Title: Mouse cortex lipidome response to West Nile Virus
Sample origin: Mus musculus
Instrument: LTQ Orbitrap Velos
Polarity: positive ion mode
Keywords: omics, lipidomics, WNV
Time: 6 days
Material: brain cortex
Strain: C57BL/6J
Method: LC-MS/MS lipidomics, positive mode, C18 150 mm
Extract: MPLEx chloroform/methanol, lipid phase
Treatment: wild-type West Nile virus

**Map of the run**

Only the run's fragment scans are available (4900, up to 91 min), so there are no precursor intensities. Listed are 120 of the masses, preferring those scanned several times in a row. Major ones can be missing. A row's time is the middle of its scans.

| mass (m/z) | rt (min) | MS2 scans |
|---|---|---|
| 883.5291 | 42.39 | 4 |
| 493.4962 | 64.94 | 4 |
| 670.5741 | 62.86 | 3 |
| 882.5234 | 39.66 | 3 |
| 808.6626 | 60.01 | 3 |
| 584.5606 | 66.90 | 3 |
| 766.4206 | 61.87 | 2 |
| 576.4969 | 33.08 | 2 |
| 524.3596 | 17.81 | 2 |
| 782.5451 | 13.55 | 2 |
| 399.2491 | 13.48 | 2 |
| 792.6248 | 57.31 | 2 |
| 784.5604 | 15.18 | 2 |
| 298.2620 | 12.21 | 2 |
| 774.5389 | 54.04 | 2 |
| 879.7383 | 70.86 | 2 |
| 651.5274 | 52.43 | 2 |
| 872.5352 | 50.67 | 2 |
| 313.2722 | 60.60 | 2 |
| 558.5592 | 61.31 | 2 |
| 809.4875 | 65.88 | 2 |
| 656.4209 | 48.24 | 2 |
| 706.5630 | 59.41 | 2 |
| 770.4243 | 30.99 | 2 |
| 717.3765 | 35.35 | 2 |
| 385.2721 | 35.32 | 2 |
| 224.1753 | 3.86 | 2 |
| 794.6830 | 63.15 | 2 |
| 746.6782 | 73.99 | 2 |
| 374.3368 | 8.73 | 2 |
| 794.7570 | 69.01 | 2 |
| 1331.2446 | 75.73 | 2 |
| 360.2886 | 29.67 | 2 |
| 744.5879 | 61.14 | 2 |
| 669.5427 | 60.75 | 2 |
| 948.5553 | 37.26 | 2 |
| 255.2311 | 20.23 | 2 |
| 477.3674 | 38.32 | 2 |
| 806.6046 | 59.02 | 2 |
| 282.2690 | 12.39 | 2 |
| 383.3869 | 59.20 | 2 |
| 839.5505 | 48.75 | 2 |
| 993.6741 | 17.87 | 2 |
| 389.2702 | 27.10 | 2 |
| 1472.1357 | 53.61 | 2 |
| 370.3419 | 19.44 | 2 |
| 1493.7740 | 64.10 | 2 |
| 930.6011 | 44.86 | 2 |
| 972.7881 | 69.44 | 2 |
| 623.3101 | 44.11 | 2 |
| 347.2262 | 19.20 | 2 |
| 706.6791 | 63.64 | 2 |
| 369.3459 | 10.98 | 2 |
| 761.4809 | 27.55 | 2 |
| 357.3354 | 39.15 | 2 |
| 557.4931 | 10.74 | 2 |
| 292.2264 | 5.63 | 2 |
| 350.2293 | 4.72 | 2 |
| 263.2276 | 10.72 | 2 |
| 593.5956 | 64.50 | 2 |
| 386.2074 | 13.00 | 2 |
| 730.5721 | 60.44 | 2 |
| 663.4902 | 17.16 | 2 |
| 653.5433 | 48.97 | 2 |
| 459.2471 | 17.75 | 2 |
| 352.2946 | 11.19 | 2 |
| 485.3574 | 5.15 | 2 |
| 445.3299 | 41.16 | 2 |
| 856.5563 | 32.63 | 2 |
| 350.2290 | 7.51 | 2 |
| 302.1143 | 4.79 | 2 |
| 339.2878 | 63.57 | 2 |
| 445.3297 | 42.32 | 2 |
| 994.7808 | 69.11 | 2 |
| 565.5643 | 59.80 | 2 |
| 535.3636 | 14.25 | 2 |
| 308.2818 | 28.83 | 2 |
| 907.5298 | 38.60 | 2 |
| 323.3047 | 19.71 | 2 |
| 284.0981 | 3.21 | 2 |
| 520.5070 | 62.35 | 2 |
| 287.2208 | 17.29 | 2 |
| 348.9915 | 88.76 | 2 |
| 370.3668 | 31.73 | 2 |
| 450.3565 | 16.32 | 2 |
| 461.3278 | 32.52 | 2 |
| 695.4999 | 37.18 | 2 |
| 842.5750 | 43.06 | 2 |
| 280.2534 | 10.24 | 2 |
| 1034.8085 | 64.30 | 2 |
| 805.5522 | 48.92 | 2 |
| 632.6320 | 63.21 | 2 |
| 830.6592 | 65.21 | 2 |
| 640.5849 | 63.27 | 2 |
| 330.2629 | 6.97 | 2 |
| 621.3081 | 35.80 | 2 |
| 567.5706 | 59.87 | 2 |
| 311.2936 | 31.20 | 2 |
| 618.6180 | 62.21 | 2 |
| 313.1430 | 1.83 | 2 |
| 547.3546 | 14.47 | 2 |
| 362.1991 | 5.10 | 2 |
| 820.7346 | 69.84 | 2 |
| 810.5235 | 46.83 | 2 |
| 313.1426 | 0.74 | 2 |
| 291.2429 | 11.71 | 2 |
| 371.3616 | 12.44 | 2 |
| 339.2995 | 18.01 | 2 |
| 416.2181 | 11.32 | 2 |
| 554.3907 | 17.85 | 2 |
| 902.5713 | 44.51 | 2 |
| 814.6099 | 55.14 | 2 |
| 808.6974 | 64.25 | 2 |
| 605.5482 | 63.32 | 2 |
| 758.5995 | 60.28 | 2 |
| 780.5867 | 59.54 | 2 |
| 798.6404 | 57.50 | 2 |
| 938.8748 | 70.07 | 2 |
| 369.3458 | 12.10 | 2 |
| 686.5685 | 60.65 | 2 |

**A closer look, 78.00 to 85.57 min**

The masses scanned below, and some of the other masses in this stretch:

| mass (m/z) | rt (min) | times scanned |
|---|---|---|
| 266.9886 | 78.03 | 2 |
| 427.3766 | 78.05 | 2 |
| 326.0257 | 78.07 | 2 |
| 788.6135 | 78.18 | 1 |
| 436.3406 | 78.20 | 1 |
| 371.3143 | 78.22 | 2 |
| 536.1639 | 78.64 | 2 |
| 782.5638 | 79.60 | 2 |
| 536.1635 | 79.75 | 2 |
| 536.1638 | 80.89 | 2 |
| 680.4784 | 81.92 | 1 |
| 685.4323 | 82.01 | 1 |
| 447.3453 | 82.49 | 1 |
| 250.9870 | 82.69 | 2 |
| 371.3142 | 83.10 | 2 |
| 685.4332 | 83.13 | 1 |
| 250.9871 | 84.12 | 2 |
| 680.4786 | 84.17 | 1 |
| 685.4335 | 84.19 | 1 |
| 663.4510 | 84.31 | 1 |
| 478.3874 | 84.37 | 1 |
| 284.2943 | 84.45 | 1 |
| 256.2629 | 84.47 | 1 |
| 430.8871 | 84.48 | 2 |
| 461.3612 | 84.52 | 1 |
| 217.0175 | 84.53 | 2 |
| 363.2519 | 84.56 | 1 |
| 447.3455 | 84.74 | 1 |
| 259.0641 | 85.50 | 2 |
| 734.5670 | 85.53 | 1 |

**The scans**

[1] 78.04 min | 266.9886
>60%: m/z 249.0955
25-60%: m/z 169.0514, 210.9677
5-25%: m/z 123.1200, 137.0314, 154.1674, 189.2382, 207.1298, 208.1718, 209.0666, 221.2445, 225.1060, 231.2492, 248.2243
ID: Likely inorganic or metal-containing ion. This scan alone may not settle the call.

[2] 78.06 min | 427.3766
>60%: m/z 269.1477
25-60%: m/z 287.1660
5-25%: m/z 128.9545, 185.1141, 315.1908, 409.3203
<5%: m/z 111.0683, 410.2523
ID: The ion is C26H51O4+. This scan alone may not settle the call. Some main peaks are unassigned, so the spectrum may be mixed.

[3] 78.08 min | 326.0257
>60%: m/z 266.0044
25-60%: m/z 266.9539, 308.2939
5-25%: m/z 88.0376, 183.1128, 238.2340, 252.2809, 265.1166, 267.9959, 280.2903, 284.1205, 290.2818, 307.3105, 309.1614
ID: Mass differences fit C3H9N to 266.9539, C2H4O2 to 266.0044. No confident formula. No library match.

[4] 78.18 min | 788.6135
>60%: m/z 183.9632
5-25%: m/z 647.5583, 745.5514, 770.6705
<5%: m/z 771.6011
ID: Tentatively the lipid PC 36:1 (C44H86NO8P, [M+H]+). This scan alone may not settle the call.
Fragment ions:
  647.5583: C41H75O5+
  183.9632: C2H3NO7P+

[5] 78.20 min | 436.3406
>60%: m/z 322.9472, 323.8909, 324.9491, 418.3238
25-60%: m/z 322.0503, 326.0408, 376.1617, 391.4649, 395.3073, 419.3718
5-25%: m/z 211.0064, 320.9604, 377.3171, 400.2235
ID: Best ion formula, uncertain: C26H46NO4+. Some main peaks are unassigned, so the spectrum may be mixed.

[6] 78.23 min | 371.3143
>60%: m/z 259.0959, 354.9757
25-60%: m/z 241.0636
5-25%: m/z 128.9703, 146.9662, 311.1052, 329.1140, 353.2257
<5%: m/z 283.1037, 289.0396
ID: The ion is C22H43O4+. This scan alone may not settle the call. Some main peaks are unassigned, so the spectrum may be mixed.

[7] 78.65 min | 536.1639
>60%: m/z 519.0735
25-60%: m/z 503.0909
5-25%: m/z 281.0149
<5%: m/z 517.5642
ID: Likely siloxane background ion. This scan alone may not settle the call.

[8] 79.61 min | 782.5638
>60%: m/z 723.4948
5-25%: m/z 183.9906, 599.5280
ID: Tentatively the lipid PC 34:1 (C42H82NO8P, [M+Na]+).
Fragment ions:
  723.4948: C39H73NaO8P+

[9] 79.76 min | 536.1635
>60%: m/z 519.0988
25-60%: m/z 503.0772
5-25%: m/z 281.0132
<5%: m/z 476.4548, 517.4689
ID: Likely siloxane background ion. This scan alone may not settle the call.

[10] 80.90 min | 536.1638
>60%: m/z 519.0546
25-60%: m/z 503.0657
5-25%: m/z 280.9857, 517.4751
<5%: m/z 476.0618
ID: Likely siloxane background ion. This scan alone may not settle the call.

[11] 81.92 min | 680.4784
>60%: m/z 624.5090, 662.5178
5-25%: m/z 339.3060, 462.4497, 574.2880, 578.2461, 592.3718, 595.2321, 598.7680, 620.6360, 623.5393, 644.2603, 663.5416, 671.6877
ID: Best ion formula, uncertain: C42H67NO4P+. Another ion of the same compound would help confirm this. Some main peaks are unassigned, so the spectrum may be mixed.

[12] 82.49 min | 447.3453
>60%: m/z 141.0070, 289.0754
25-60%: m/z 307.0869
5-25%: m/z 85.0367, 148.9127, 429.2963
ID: Best ion formula, uncertain: C28H47O4+. This scan alone may not settle the call. Some main peaks are unassigned, so the spectrum may be mixed.

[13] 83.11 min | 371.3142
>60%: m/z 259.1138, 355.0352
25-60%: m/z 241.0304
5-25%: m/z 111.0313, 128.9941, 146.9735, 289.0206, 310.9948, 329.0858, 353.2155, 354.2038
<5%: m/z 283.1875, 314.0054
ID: The ion is C22H43O4+. This scan alone may not settle the call. Some main peaks are unassigned, so the spectrum may be mixed.

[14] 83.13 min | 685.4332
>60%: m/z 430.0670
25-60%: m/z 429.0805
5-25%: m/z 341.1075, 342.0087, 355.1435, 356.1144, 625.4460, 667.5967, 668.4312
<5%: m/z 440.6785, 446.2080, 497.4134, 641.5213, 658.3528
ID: The ion is C42H63NaO4P+. Another ion of the same compound would help confirm this.

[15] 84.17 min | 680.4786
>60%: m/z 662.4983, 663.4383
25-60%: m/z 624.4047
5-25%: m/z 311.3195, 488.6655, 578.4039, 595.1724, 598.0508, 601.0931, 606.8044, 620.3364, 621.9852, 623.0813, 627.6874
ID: Best ion formula, uncertain: C42H67NO4P+. Another ion of the same compound would help confirm this.

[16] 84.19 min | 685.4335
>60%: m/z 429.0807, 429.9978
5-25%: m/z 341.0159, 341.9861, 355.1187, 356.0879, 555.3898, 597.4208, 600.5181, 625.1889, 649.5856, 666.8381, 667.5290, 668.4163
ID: The ion is C42H63NaO4P+. Another ion of the same compound would help confirm this.

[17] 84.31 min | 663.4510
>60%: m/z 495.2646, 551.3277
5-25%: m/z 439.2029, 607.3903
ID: Likely Tris(2,4-di-tert-butylphenyl)phosphate, CC(C)(C)c1ccc(OP(=O)(Oc2ccc(C(C)(C)C)cc2C(C)(C)C)Oc2ccc(C(C)(C)C)cc2C(C)(C)C)c(C(C)(C)C)c1 (C42H63O4P, [M+H]+).
Fragment ions:
  607.3903: C38H56O4P+
  551.3277: C34H48O4P+
  495.2646: C30H40O4P+
  439.2029: C26H32O4P+
Structure candidates for C42H63O4P [M+H]+, most likely first:
  Tris(2,4-di-tert-butylphenyl)phosphate, CC(C)(C)c1ccc(OP(=O)(Oc2ccc(C(C)(C)C)cc2C(C)(C)C)Oc2ccc(C(C)(C)C)cc2C(C)(C)C)c(C(C)(C)C)c1, p=0.80
  tris(3,5-ditert-butylphenyl) phosphate, CC(C)(C)c1cc(OP(=O)(Oc2cc(C(C)(C)C)cc(C(C)(C)C)c2)Oc2cc(C(C)(C)C)cc(C(C)(C)C)c2)cc(C(C)(C)C)c1, p=0.04
  none of these, p=0.16

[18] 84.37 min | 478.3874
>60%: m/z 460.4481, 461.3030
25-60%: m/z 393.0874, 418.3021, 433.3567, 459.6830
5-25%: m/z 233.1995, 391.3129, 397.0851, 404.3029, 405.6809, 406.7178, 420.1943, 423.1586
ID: Best ion formula, uncertain: C29H52NO4+.

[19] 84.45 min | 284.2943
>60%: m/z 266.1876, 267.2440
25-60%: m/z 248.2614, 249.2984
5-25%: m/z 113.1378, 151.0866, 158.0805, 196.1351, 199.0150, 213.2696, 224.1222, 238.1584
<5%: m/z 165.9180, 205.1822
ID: Best ion formula, uncertain: C18H38NO+. Some main peaks are unassigned, so the spectrum may be mixed.

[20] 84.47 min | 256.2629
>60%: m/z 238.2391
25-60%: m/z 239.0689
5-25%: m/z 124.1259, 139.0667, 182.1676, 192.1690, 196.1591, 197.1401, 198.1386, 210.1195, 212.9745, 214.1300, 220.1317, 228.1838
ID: Best ion formula, uncertain: C16H34NO+. This scan alone may not settle the call. Some main peaks are unassigned, so the spectrum may be mixed.

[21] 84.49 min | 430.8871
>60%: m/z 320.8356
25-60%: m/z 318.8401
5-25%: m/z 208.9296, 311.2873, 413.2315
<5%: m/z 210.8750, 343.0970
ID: Likely inorganic or metal-containing ion. This scan alone may not settle the call.

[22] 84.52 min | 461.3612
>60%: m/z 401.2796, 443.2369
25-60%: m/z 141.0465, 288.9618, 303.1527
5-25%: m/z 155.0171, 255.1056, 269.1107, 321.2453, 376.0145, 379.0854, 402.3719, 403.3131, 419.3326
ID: Best ion formula, uncertain: C29H49O4+. This scan alone may not settle the call. Some main peaks are unassigned, so the spectrum may be mixed.

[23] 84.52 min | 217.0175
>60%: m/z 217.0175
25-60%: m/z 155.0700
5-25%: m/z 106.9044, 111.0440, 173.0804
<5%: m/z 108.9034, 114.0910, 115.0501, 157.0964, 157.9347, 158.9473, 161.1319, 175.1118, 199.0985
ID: By mass alone: 111.0440 C6H7O2+. No confident formula. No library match.

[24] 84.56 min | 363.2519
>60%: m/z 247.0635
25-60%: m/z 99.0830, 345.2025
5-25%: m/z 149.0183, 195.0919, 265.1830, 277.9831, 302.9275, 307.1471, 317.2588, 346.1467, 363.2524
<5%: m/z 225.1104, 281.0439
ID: Best ion formula, uncertain: C22H35O4+. This scan alone may not settle the call. Some main peaks are unassigned, so the spectrum may be mixed.

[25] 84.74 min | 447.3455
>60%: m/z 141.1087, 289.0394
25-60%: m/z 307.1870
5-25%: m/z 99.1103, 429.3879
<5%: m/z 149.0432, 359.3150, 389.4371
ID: Best ion formula, uncertain: C28H47O4+. This scan alone may not settle the call. Some main peaks are unassigned, so the spectrum may be mixed.

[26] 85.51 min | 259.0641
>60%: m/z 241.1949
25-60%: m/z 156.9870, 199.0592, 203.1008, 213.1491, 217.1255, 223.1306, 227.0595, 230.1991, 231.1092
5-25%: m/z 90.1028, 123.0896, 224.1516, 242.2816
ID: No confident formula. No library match.

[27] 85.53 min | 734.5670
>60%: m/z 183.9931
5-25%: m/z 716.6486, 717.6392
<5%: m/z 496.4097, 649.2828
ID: The ion is C40H81NO8P+. This scan alone may not settle the call.

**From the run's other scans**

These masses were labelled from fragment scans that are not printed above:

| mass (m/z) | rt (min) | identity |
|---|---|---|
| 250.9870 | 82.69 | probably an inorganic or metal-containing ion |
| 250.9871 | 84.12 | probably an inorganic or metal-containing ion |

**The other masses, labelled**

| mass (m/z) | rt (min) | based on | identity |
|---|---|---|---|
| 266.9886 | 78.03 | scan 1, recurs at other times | probably an inorganic or metal-containing ion (perhaps background, or a peak's tail) |
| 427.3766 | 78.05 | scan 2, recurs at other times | probably C26H51O4+ (the spectrum may be mixed) (perhaps background, or a peak's tail) |
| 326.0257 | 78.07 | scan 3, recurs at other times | unassigned (perhaps background, or a peak's tail) |
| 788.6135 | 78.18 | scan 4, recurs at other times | tentatively PC 36:1, C44H86NO8P [M+H]+ (perhaps background, or a peak's tail) |
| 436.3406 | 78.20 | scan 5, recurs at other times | tentatively C26H46NO4+ (the spectrum may be mixed) (perhaps background, or a peak's tail) |
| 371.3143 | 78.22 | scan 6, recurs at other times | probably C22H43O4+ (the spectrum may be mixed) (perhaps background, or a peak's tail) |
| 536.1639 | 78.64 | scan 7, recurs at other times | probably a siloxane background ion (perhaps background, or a peak's tail) |
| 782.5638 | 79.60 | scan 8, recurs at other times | tentatively PC 34:1, C42H82NO8P [M+Na]+ (perhaps background, or a peak's tail) |
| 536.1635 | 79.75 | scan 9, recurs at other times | probably a siloxane background ion (perhaps background, or a peak's tail) |
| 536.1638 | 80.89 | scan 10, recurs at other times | probably a siloxane background ion (perhaps background, or a peak's tail) |
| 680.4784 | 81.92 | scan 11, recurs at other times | tentatively C42H67NO4P+ (the spectrum may be mixed) (perhaps background, or a peak's tail) |
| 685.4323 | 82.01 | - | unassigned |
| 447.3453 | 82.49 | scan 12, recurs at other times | tentatively C28H47O4+ (the spectrum may be mixed) (perhaps background, or a peak's tail) |
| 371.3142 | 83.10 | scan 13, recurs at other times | probably C22H43O4+ (the spectrum may be mixed) (perhaps background, or a peak's tail) |
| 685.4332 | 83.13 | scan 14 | probably C42H63NaO4P+ |
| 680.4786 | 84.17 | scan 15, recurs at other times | tentatively C42H67NO4P+ (perhaps background, or a peak's tail) |
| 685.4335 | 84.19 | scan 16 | probably C42H63NaO4P+ |
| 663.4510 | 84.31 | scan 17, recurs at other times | likely Tris(2,4-di-tert-butylphenyl)phosphate, C42H63O4P [M+H]+, usually a lab contaminant (perhaps background, or a peak's tail) |
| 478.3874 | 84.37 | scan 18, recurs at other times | tentatively C29H52NO4+ (perhaps background, or a peak's tail) |
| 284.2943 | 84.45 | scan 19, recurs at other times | tentatively C18H38NO+ (the spectrum may be mixed) (perhaps background, or a peak's tail) |
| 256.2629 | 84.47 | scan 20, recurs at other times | tentatively C16H34NO+ (the spectrum may be mixed) (perhaps background, or a peak's tail) |
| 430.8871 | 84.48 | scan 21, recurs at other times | probably an inorganic or metal-containing ion (perhaps background, or a peak's tail) |
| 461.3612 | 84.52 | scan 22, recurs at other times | tentatively C29H49O4+ (the spectrum may be mixed) (perhaps background, or a peak's tail) |
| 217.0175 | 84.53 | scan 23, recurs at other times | unassigned (perhaps background, or a peak's tail) |
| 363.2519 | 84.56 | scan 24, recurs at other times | tentatively C22H35O4+ (the spectrum may be mixed) (perhaps background, or a peak's tail) |
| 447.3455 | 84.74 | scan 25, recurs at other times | tentatively C28H47O4+ (the spectrum may be mixed) (perhaps background, or a peak's tail) |
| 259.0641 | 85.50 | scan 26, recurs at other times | unassigned (perhaps background, or a peak's tail) |
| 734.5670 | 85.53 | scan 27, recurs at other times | probably C40H81NO8P+ (perhaps background, or a peak's tail) |